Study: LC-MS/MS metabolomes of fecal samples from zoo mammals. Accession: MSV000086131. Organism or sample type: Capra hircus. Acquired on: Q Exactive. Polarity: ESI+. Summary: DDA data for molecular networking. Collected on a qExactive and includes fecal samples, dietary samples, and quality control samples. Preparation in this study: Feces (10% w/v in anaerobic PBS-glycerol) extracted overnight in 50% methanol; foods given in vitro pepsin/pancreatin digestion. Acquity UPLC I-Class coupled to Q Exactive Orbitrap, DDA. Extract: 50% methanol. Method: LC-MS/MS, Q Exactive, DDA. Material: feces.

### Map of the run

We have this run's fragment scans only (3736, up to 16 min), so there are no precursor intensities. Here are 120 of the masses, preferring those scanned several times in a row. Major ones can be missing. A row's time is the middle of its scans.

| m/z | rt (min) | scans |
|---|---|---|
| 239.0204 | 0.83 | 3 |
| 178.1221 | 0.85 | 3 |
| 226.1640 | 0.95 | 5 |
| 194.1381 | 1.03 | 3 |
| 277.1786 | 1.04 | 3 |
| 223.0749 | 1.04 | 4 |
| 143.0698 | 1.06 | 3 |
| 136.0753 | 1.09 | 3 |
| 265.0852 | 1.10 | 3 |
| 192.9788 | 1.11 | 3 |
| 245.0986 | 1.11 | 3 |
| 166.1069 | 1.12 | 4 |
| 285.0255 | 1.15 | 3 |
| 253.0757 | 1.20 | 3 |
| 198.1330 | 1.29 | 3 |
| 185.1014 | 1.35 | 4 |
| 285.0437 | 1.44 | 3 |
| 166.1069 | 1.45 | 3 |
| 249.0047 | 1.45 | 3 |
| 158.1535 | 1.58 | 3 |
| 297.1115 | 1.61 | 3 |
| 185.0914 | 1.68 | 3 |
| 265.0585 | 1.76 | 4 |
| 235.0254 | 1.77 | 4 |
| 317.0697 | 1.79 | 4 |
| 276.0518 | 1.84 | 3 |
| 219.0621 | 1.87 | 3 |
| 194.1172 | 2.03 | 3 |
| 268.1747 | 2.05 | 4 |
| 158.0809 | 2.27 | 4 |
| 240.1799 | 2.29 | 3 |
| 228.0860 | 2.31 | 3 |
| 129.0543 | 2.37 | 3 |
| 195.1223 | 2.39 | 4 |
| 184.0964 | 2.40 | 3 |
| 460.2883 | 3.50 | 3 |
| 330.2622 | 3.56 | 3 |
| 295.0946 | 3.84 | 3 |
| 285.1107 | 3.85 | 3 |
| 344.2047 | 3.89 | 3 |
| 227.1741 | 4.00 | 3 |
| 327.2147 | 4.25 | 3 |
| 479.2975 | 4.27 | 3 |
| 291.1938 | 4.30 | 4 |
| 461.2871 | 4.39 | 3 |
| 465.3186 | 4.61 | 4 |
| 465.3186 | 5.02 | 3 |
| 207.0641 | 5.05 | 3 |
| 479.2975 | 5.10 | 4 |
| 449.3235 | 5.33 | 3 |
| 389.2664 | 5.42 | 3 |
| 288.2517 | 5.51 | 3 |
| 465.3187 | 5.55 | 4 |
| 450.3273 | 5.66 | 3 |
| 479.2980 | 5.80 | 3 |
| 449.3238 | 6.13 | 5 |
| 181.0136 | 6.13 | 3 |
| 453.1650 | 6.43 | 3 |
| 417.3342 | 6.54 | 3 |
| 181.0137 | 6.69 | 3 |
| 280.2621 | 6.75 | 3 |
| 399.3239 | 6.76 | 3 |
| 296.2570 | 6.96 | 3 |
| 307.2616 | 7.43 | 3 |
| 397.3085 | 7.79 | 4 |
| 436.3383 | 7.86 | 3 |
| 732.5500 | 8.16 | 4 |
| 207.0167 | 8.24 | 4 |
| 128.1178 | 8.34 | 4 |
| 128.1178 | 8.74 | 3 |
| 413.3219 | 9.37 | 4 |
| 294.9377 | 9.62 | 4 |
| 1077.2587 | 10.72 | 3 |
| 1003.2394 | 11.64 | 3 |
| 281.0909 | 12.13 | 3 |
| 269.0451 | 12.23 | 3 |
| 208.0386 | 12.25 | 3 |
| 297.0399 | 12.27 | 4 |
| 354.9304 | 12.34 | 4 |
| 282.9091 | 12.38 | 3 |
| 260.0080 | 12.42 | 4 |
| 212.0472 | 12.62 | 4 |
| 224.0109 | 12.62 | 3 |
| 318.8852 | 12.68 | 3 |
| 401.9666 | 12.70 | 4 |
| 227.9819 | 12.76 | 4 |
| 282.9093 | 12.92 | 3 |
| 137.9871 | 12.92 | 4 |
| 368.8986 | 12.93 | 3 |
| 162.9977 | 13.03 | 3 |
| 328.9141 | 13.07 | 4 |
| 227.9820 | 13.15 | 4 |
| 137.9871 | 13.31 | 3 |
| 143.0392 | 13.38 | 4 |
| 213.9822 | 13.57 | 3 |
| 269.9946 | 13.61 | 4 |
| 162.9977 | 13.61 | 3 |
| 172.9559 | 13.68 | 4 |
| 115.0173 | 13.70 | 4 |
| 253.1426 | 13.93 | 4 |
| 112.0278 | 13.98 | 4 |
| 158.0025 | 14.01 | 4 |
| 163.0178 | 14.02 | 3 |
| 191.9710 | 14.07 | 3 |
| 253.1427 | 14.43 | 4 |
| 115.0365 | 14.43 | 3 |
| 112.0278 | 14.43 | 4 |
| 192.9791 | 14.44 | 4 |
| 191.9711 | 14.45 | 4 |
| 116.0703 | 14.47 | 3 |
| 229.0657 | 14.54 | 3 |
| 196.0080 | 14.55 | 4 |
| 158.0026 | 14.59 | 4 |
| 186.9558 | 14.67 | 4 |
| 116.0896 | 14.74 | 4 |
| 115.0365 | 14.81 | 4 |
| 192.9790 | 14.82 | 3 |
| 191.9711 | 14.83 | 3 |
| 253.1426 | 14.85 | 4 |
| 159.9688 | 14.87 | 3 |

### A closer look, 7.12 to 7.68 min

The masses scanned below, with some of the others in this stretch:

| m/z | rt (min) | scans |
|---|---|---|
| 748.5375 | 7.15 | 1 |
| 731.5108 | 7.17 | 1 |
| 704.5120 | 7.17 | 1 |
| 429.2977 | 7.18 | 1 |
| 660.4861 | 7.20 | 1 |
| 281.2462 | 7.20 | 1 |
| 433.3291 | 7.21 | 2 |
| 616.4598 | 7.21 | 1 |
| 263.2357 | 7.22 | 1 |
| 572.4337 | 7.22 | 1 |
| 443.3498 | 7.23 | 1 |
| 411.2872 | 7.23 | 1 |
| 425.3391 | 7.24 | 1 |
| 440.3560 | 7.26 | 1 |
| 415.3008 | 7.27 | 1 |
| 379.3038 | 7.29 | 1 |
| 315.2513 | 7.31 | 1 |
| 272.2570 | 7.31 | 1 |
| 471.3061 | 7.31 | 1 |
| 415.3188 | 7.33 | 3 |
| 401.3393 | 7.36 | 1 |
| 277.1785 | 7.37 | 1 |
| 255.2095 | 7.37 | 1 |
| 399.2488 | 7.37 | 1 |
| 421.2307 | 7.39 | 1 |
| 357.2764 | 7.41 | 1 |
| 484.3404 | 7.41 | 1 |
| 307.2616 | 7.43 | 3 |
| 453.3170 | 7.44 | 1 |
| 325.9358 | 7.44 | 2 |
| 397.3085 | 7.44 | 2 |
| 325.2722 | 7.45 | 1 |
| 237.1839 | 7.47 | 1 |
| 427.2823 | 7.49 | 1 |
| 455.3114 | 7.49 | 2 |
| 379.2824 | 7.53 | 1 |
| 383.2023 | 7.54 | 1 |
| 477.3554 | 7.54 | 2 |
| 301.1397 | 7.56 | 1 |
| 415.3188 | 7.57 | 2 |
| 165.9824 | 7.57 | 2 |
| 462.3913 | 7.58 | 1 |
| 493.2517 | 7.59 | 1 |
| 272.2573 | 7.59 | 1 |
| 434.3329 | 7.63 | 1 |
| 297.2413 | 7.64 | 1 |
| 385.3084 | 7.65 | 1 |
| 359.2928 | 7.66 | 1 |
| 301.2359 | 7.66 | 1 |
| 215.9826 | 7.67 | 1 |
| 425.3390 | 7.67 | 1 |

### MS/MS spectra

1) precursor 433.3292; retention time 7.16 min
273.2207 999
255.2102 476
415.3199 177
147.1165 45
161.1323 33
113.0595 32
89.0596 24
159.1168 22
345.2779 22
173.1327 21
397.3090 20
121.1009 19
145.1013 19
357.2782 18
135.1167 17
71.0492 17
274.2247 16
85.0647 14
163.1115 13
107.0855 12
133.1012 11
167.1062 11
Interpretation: Likely formula C27H44O4 ([M+H]+, ion C27H45O4+). (p = 0.96).
Peak formulas, by exact mass:
- 415.3199 C27H43O3+ (loss of H2O)
- 273.2207 C19H29O+
- 255.2102 C19H27+
- 147.1165 C11H15+

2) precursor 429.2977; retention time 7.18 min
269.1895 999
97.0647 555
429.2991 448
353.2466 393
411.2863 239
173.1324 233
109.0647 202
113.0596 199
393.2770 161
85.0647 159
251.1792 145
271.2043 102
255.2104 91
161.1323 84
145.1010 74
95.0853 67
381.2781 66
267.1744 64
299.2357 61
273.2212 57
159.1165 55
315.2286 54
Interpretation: Ion formula C27H41O4+; adduct and structure open. (p = 1.00).
Peak formulas, by exact mass:
- 429.2991 C27H41O4+ (precursor)
- 393.2770 C27H37O2+ (loss of 2 H2O)
- 381.2781 C26H37O2+ (loss of CH4O2)
- 353.2466 C24H33O2+ (loss of C3H8O2)
- 299.2357 C21H31O+
- 273.2212 C19H29O+
- 271.2043 C19H27O+
- 269.1895 C19H25O+
- 267.1744 C19H23O+
- 255.2104 C19H27+
- 251.1792 C19H23+
- 173.1324 C13H17+
- 161.1323 C12H17+
- 159.1165 C12H15+
- 145.1010 C11H13+
- 113.0596 C6H9O2+
- 109.0647 C7H9O+
- 97.0647 C6H9O+
- 95.0853 C7H11+
- 85.0647 C5H9O+

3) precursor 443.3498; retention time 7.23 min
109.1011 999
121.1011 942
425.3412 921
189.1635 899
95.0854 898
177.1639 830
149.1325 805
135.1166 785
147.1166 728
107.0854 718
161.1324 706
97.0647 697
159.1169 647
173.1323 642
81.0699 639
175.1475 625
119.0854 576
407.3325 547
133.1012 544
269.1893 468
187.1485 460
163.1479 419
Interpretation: Likely formula C29H46O3 ([M+H]+, ion C29H47O3+). (p = 0.78).
Peak formulas, by exact mass:
- 425.3412 C29H45O2+ (loss of H2O)
- 269.1893 C19H25O+
- 189.1635 C14H21+
- 187.1485 C14H19+
- 177.1639 C13H21+
- 175.1475 C13H19+
- 173.1323 C13H17+
- 163.1479 C12H19+
- 161.1324 C12H17+
- 159.1169 C12H15+
- 149.1325 C11H17+
- 147.1166 C11H15+
- 135.1166 C10H15+
- 133.1012 C10H13+
- 121.1011 C9H13+
- 119.0854 C9H11+
- 109.1011 C8H13+
- 107.0854 C8H11+
- 97.0647 C6H9O+
- 95.0854 C7H11+
- 81.0699 C6H9+

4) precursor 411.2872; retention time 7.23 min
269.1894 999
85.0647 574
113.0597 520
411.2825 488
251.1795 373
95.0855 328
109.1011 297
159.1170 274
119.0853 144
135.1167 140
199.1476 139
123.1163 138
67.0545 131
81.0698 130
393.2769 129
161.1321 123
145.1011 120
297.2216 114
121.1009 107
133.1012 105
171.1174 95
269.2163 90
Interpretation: Ion formula C27H39O3+; adduct and structure open. (p = 1.00).
Peak formulas, by exact mass:
- 393.2769 C27H37O2+ (loss of H2O)
- 297.2216 C21H29O+
- 269.1894 C19H25O+
- 251.1795 C19H23+
- 199.1476 C15H19+
- 171.1174 C13H15+
- 161.1321 C12H17+
- 159.1170 C12H15+
- 145.1011 C11H13+
- 135.1167 C10H15+
- 133.1012 C10H13+
- 123.1163 C9H15+
- 121.1009 C9H13+
- 119.0853 C9H11+
- 113.0597 C6H9O2+
- 109.1011 C8H13+
- 95.0855 C7H11+
- 85.0647 C5H9O+
- 81.0698 C6H9+
- 67.0545 C5H7+

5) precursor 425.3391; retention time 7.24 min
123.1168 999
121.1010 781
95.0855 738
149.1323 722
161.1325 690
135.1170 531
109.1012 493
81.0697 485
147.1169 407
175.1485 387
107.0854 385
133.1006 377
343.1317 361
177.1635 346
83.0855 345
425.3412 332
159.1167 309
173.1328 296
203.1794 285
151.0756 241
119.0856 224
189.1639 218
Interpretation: Appears at about the same time as scan 3, and the two masses fit one molecule, C29H46O3, as [M+H]+ there and [M+H-H2O]+ here. So this ion is probably C29H45O2+.
Peak formulas, by exact mass:
- 425.3412 C29H45O2+ (precursor)
- 203.1794 C15H23+
- 189.1639 C14H21+
- 177.1635 C13H21+
- 175.1485 C13H19+
- 173.1328 C13H17+
- 161.1325 C12H17+
- 159.1167 C12H15+
- 151.0756 C9H11O2+
- 149.1323 C11H17+
- 147.1169 C11H15+
- 135.1170 C10H15+
- 133.1006 C10H13+
- 123.1168 C9H15+
- 121.1010 C9H13+
- 119.0856 C9H11+
- 109.1012 C8H13+
- 107.0854 C8H11+
- 95.0855 C7H11+
- 83.0855 C6H11+
- 81.0697 C6H9+

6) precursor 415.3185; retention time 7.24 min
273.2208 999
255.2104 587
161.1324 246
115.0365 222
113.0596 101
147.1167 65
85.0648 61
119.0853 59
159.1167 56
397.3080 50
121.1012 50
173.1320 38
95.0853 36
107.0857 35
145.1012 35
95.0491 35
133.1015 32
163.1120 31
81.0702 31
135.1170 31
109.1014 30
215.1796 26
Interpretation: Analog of Tigogenin (CC1CCC2(OC1)OC1CC3C4CCC5CC(O)CCC5(C)C4CCC3(C)C1C2C); mass difference -2.0157, -H2. Formula C27H42O3, [M+H]+. The link is tentative.
Peak formulas, by exact mass:
- 273.2208 C19H29O+
- 255.2104 C19H27+
- 173.1320 C13H17+
- 161.1324 C12H17+
- 159.1167 C12H15+
- 147.1167 C11H15+
- 145.1012 C11H13+
- 135.1170 C10H15+
- 133.1015 C10H13+
- 121.1012 C9H13+
- 119.0853 C9H11+
- 109.1014 C8H13+
- 107.0857 C8H11+
- 95.0853 C7H11+
- 81.0702 C6H9+

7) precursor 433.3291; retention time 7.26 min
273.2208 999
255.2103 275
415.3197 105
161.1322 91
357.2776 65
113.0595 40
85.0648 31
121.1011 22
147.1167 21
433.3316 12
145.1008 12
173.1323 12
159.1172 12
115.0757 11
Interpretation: Ion formula C27H45O4+; adduct and structure open. (p = 1.00).
Peak formulas, by exact mass:
- 433.3316 C27H45O4+ (precursor)
- 415.3197 C27H43O3+ (loss of H2O)
- 357.2776 C24H37O2+ (loss of C3H8O2)
- 273.2208 C19H29O+
- 255.2103 C19H27+
- 161.1322 C12H17+
- 113.0595 C6H9O2+

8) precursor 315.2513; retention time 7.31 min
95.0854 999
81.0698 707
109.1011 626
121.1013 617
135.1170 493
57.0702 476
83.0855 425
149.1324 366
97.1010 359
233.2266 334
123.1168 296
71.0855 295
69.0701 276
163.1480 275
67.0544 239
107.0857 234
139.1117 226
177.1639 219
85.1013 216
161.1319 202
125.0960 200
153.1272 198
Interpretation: [M+H]+ of C18H34O4; a weak lead is Octadecanedioic acid, O=C(O)CCCCCCCCCCCCCCCCC(=O)O or something close to it. (p = 0.60).
Peak formulas, by exact mass:
- 233.2266 C17H29+
- 163.1480 C12H19+
- 161.1319 C12H17+
- 153.1272 C10H17O+
- 149.1324 C11H17+
- 139.1117 C9H15O+
- 135.1170 C10H15+
- 125.0960 C8H13O+
- 123.1168 C9H15+
- 121.1013 C9H13+
- 109.1011 C8H13+
- 107.0857 C8H11+
- 97.1010 C7H13+
- 95.0854 C7H11+
- 85.1013 C6H13+
- 83.0855 C6H11+
- 81.0698 C6H9+
- 71.0855 C5H11+
- 69.0701 C5H9+
- 67.0544 C5H7+
- 57.0702 C4H9+

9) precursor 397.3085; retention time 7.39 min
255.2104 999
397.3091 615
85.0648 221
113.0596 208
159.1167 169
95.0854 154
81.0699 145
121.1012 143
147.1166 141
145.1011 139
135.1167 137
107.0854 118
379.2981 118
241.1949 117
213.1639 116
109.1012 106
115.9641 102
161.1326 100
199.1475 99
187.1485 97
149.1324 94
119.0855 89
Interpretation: Ion formula C27H41O2+; adduct and structure open. (p = 0.99).
Peak formulas, by exact mass:
- 397.3091 C27H41O2+ (precursor)
- 379.2981 C27H39O+ (loss of H2O)
- 255.2104 C19H27+
- 241.1949 C18H25+
- 213.1639 C16H21+
- 199.1475 C15H19+
- 187.1485 C14H19+
- 161.1326 C12H17+
- 159.1167 C12H15+
- 149.1324 C11H17+
- 147.1166 C11H15+
- 145.1011 C11H13+
- 135.1167 C10H15+
- 121.1012 C9H13+
- 119.0855 C9H11+
- 113.0596 C6H9O2+
- 109.1012 C8H13+
- 107.0854 C8H11+
- 95.0854 C7H11+
- 85.0648 C5H9O+
- 81.0699 C6H9+

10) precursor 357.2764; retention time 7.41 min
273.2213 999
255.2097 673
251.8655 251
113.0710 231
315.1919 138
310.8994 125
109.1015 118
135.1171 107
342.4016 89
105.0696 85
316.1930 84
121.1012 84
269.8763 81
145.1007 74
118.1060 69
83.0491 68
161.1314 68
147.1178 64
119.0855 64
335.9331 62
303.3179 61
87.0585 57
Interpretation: Tentative composition C24H37O2+. (p = 0.70).
Structure candidates for C24H36O2 [M+H]+, most likely first:
- C#CC(O)C(C)C1CCC2C3CC=C4CC(O)CCC4(C)C3CCC12C (11%)
- CC12CCC3C(CCC4=CCCCC43CO)C1CCC2OC1=CCCC1 (3%)
- none of these (86%)
Peak formulas, by exact mass:
- 273.2213 C19H29O+ (loss of C5H8O)
- 255.2097 C19H27+
- 161.1314 C12H17+
- 145.1007 C11H13+
- 135.1171 C10H15+
- 121.1012 C9H13+
- 119.0855 C9H11+
- 109.1015 C8H13+
- 105.0696 C8H9+
- 83.0491 C5H7O+

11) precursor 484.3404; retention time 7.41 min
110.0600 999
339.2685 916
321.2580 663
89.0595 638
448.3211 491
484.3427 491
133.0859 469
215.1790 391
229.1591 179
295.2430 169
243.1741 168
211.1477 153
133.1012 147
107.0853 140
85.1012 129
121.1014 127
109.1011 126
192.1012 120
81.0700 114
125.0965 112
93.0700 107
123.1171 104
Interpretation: Likely formula C30H45NO4 ([M+H]+, ion C30H46NO4+). (p = 0.95).
Peak formulas, by exact mass:
- 484.3427 C30H46NO4+ (precursor)
- 448.3211 C30H42NO2+ (loss of 2 H2O)
- 339.2685 C24H35O+
- 321.2580 C24H33+
- 295.2430 C22H31+
- 243.1741 C17H23O+
- 229.1591 C16H21O+
- 215.1790 C16H23+
- 211.1477 C16H19+
- 192.1012 C11H14NO2+
- 133.1012 C10H13+
- 125.0965 C8H13O+
- 123.1171 C9H15+
- 121.1014 C9H13+
- 110.0600 C6H8NO+
- 109.1011 C8H13+
- 107.0853 C8H11+
- 93.0700 C7H9+
- 85.1012 C6H13+
- 81.0700 C6H9+

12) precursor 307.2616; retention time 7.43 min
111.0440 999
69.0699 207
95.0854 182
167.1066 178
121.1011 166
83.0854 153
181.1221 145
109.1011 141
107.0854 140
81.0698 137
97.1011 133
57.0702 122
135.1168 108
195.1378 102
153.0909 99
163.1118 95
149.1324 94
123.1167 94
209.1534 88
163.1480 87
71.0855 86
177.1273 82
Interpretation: Ion formula C20H35O2+; adduct and structure open. (p = 1.00).
Peak formulas, by exact mass:
- 209.1534 C13H21O2+ (loss of C7H14)
- 195.1378 C12H19O2+
- 181.1221 C11H17O2+
- 177.1273 C12H17O+
- 167.1066 C10H15O2+
- 163.1480 C12H19+
- 163.1118 C11H15O+
- 153.0909 C9H13O2+
- 149.1324 C11H17+
- 135.1168 C10H15+
- 123.1167 C9H15+
- 121.1011 C9H13+
- 111.0440 C6H7O2+
- 109.1011 C8H13+
- 107.0854 C8H11+
- 97.1011 C7H13+
- 95.0854 C7H11+
- 83.0854 C6H11+
- 81.0698 C6H9+
- 71.0855 C5H11+
- 69.0699 C5H9+
- 57.0702 C4H9+

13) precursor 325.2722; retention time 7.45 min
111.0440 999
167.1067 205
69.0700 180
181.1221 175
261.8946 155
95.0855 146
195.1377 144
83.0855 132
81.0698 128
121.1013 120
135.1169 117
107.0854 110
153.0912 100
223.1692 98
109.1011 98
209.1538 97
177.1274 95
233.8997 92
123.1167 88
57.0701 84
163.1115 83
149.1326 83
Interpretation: Likely formula C20H36O3 ([M+H]+, ion C20H37O3+). (p = 0.91).
Peak formulas, by exact mass:
- 223.1692 C14H23O2+
- 209.1538 C13H21O2+
- 195.1377 C12H19O2+
- 181.1221 C11H17O2+
- 177.1274 C12H17O+
- 167.1067 C10H15O2+
- 163.1115 C11H15O+
- 153.0912 C9H13O2+
- 149.1326 C11H17+
- 135.1169 C10H15+
- 123.1167 C9H15+
- 121.1013 C9H13+
- 111.0440 C6H7O2+
- 109.1011 C8H13+
- 107.0854 C8H11+
- 95.0855 C7H11+
- 83.0855 C6H11+
- 81.0698 C6H9+
- 69.0700 C5H9+
- 57.0701 C4H9+

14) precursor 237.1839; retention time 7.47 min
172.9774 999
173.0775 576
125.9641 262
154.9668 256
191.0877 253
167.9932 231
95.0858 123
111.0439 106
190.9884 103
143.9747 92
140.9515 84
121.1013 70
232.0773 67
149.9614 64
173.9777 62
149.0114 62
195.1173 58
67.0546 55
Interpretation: Tentative composition C15H25O2+. Much of the strong signal is not assigned to this ion.

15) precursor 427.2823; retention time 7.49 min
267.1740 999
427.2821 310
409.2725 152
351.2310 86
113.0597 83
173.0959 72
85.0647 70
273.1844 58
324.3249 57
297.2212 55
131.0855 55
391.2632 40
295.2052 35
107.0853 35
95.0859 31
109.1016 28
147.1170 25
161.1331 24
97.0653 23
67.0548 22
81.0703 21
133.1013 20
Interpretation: Ion formula C27H39O4+; adduct and structure open. (p = 0.99).
Peak formulas, by exact mass:
- 427.2821 C27H39O4+ (precursor)
- 409.2725 C27H37O3+ (loss of H2O)
- 391.2632 C27H35O2+ (loss of 2 H2O)
- 351.2310 C24H31O2+ (loss of C3H8O2)
- 297.2212 C21H29O+
- 273.1844 C18H25O2+
- 267.1740 C19H23O+
- 173.0959 C12H13O+
- 131.0855 C10H11+
- 113.0597 C6H9O2+
- 85.0647 C5H9O+

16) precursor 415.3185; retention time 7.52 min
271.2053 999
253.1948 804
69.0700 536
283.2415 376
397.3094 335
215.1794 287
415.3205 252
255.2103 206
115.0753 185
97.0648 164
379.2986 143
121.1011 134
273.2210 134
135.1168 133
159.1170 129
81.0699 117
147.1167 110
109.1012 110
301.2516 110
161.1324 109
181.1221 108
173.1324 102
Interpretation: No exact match. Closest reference: 24-oxocholesterol (LMST01010133), CC(C)C(=O)CCC(C)C1CCC2C3CC=C4CC(O)CCC4(C)C3CCC12C ([M+H]+ 401.3414), shifted by +13.9793 (+O -H2). That gives C27H42O3 ([M+H]+). The link is tentative.
Peak formulas, by exact mass:
- 415.3205 C27H43O3+ (precursor)
- 397.3094 C27H41O2+ (loss of H2O)
- 379.2986 C27H39O+ (loss of 2 H2O)
- 283.2415 C21H31+
- 273.2210 C19H29O+
- 271.2053 C19H27O+
- 255.2103 C19H27+
- 253.1948 C19H25+
- 215.1794 C16H23+
- 173.1324 C13H17+
- 161.1324 C12H17+
- 159.1170 C12H15+
- 147.1167 C11H15+
- 135.1168 C10H15+
- 121.1011 C9H13+
- 109.1012 C8H13+
- 81.0699 C6H9+
- 69.0700 C5H9+

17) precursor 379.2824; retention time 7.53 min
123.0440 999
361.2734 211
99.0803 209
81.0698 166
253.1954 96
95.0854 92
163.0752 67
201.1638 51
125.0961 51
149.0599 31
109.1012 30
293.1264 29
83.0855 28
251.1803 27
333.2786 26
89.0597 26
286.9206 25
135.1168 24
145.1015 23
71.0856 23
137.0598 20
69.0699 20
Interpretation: Ion formula C23H39O4+; adduct and structure open. (p = 1.00).
Peak formulas, by exact mass:
- 361.2734 C23H37O3+ (loss of H2O)
- 201.1638 C15H21+
- 163.0752 C10H11O2+
- 125.0961 C8H13O+
- 123.0440 C7H7O2+
- 99.0803 C6H11O+
- 95.0854 C7H11+
- 81.0698 C6H9+

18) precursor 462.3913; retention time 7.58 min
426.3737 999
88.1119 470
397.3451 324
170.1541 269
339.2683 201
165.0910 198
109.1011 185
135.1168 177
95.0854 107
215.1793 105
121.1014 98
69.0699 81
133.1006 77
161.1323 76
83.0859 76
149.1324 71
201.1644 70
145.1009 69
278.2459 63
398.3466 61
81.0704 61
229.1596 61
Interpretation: Likely formula C29H51NO3 ([M+H]+, ion C29H52NO3+). (p = 0.90). Likely class: Steroids and steroid derivatives.
Peak formulas, by exact mass:
- 426.3737 C29H48NO+ (loss of 2 H2O)
- 397.3451 C28H45O+
- 215.1793 C16H23+
- 201.1644 C15H21+
- 170.1541 C10H20NO+
- 165.0910 C10H13O2+
- 161.1323 C12H17+
- 149.1324 C11H17+
- 145.1009 C11H13+
- 135.1168 C10H15+
- 133.1006 C10H13+
- 121.1014 C9H13+
- 109.1011 C8H13+
- 95.0854 C7H11+
- 88.1119 C5H14N+
- 83.0859 C6H11+
- 81.0704 C6H9+
- 69.0699 C5H9+

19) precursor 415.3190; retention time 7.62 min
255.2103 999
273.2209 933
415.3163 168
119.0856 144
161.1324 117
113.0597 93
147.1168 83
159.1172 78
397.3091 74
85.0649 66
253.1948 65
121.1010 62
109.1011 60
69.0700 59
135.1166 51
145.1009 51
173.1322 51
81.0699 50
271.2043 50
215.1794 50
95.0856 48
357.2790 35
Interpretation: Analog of Tigogenin (CC1CCC2(OC1)OC1CC3C4CCC5CC(O)CCC5(C)C4CCC3(C)C1C2C); mass difference -2.0157, -H2. So [M+H]+ of C27H42O3. Suggests two fewer hydrogens (one more ring or double bond). The formula is firmer than the structure.
Peak formulas, by exact mass:
- 415.3163 C27H43O3+ (precursor)
- 273.2209 C19H29O+
- 271.2043 C19H27O+
- 255.2103 C19H27+
- 253.1948 C19H25+
- 173.1322 C13H17+
- 161.1324 C12H17+
- 159.1172 C12H15+
- 147.1168 C11H15+
- 145.1009 C11H13+
- 135.1166 C10H15+
- 121.1010 C9H13+
- 119.0856 C9H11+
- 109.1011 C8H13+
- 95.0856 C7H11+
- 81.0699 C6H9+
- 69.0700 C5H9+

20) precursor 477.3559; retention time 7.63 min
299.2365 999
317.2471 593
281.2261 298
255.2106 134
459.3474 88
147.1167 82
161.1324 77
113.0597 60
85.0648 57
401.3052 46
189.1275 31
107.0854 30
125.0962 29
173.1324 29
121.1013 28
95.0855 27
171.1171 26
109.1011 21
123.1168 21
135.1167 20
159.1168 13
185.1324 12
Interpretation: Ion formula C29H49O5+; adduct and structure open. (p = 0.98).
Peak formulas, by exact mass:
- 459.3474 C29H47O4+ (loss of H2O)
- 401.3052 C26H41O3+ (loss of C3H8O2)
- 317.2471 C21H33O2+
- 299.2365 C21H31O+
- 255.2106 C19H27+
- 161.1324 C12H17+
- 147.1167 C11H15+
- 113.0597 C6H9O2+
- 85.0648 C5H9O+

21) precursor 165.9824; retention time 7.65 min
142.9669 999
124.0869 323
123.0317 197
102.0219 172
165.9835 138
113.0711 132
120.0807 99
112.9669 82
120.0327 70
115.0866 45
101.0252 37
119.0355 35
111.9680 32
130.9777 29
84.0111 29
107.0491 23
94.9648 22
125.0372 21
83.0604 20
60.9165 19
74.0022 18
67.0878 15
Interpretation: Reads as inorganic or metal-containing ion. This scan alone may not settle the call. (p = 0.78)

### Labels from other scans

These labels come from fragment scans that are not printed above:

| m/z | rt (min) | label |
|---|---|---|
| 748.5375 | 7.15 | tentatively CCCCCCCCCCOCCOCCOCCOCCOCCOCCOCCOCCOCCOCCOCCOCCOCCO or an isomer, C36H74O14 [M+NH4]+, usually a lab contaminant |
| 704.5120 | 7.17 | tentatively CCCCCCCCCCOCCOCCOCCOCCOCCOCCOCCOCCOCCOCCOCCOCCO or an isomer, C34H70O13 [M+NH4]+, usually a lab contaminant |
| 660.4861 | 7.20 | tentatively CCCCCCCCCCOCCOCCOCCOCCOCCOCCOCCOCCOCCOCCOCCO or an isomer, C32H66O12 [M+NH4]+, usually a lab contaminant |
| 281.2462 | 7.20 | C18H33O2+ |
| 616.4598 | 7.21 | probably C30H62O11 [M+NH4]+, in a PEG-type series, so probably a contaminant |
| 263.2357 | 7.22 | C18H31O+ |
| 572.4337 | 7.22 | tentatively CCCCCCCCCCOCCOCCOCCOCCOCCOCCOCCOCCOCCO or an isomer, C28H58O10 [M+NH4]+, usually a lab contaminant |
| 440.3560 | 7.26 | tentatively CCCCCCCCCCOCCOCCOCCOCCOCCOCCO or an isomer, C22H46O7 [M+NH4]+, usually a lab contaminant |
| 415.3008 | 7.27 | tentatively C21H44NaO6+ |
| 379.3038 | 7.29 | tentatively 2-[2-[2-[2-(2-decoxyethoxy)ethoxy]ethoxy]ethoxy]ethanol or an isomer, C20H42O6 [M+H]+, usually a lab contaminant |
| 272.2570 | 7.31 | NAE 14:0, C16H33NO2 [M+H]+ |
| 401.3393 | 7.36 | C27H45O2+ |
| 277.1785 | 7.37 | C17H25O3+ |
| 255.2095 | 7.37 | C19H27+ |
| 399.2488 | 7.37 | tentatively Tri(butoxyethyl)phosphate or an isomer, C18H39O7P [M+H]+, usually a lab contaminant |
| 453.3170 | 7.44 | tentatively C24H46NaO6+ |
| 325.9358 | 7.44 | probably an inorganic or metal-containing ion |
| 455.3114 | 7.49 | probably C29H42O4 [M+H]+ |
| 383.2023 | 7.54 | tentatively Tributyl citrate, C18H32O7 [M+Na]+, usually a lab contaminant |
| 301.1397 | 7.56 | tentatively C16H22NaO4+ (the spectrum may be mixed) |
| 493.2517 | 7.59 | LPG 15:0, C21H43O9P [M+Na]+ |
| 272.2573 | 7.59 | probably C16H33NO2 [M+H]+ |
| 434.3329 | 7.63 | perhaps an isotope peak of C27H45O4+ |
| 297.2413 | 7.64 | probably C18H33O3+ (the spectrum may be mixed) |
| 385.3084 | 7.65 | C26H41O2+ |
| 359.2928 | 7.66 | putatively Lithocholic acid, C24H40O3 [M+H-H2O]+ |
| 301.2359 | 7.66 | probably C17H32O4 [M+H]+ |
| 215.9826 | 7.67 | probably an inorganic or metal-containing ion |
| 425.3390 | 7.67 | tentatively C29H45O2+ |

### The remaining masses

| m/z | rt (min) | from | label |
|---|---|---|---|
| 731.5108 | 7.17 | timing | probably [M+H]+ of the molecule that gives 748.5375 (C36H74O14), usually a lab contaminant |
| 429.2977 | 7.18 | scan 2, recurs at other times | C27H41O4+ (perhaps background, or a peak's tail) |
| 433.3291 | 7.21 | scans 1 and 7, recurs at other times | probably C27H44O4 [M+H]+ (perhaps background, or a peak's tail) |
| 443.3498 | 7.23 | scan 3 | probably C29H46O3 [M+H]+ |
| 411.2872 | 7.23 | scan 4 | C27H39O3+ |
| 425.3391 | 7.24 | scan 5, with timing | probably [M+H-H2O]+ of the molecule that gives 443.3498 (C29H46O3) |
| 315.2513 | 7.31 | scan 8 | tentatively Octadecanedioic acid or an isomer, C18H34O4 [M+H]+ |
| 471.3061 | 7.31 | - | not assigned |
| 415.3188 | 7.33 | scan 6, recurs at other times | probably C27H42O3 [M+H]+ (perhaps background, or a peak's tail) |
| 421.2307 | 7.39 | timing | probably [M+Na]+ of the molecule that gives 399.2488 (tentatively Tri(butoxyethyl)phosphate or an isomer), usually a lab contaminant |
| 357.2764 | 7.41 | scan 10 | tentatively C24H37O2+ |
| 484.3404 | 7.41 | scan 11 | probably C30H45NO4 [M+H]+ |
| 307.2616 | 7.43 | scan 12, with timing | probably [M+H-H2O]+ of the molecule that gives 325.2722 (C20H36O3) |
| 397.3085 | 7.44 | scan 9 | C27H41O2+ |
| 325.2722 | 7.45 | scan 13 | probably C20H36O3 [M+H]+ |
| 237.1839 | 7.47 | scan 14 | tentatively C15H25O2+ (the spectrum may be mixed) |
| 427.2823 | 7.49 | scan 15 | C27H39O4+ |
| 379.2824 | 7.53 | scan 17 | C23H39O4+ |
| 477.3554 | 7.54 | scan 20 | C29H49O5+ |
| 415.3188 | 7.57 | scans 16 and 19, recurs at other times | probably C27H42O3 [M+H]+ (perhaps background, or a peak's tail) |
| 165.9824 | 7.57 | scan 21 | probably an inorganic or metal-containing ion |
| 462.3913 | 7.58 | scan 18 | probably C29H51NO3 [M+H]+ |

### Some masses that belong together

- At 7.15 min, 2 masses probably come from one molecule, tentatively CCCCCCCCCCOCCOCCOCCOCCOCCOCCOCCOCCOCCOCCOCCOCCOCCO or an isomer (C36H74O14), usually a lab contaminant: 748.5375 [M+NH4]+ and 731.5108 [M+H]+.
- At 7.23 min, 2 masses probably come from one molecule, C29H46O3: 443.3498 [M+H]+ and 425.3391 [M+H-H2O]+.
- At 7.37 min, 2 masses probably come from one molecule, tentatively Tri(butoxyethyl)phosphate or an isomer (C18H39O7P), usually a lab contaminant: 399.2488 [M+H]+ and 421.2307 [M+Na]+.
- At 7.45 min, 2 masses probably come from one molecule, C20H36O3: 325.2722 [M+H]+ and 307.2616 [M+H-H2O]+.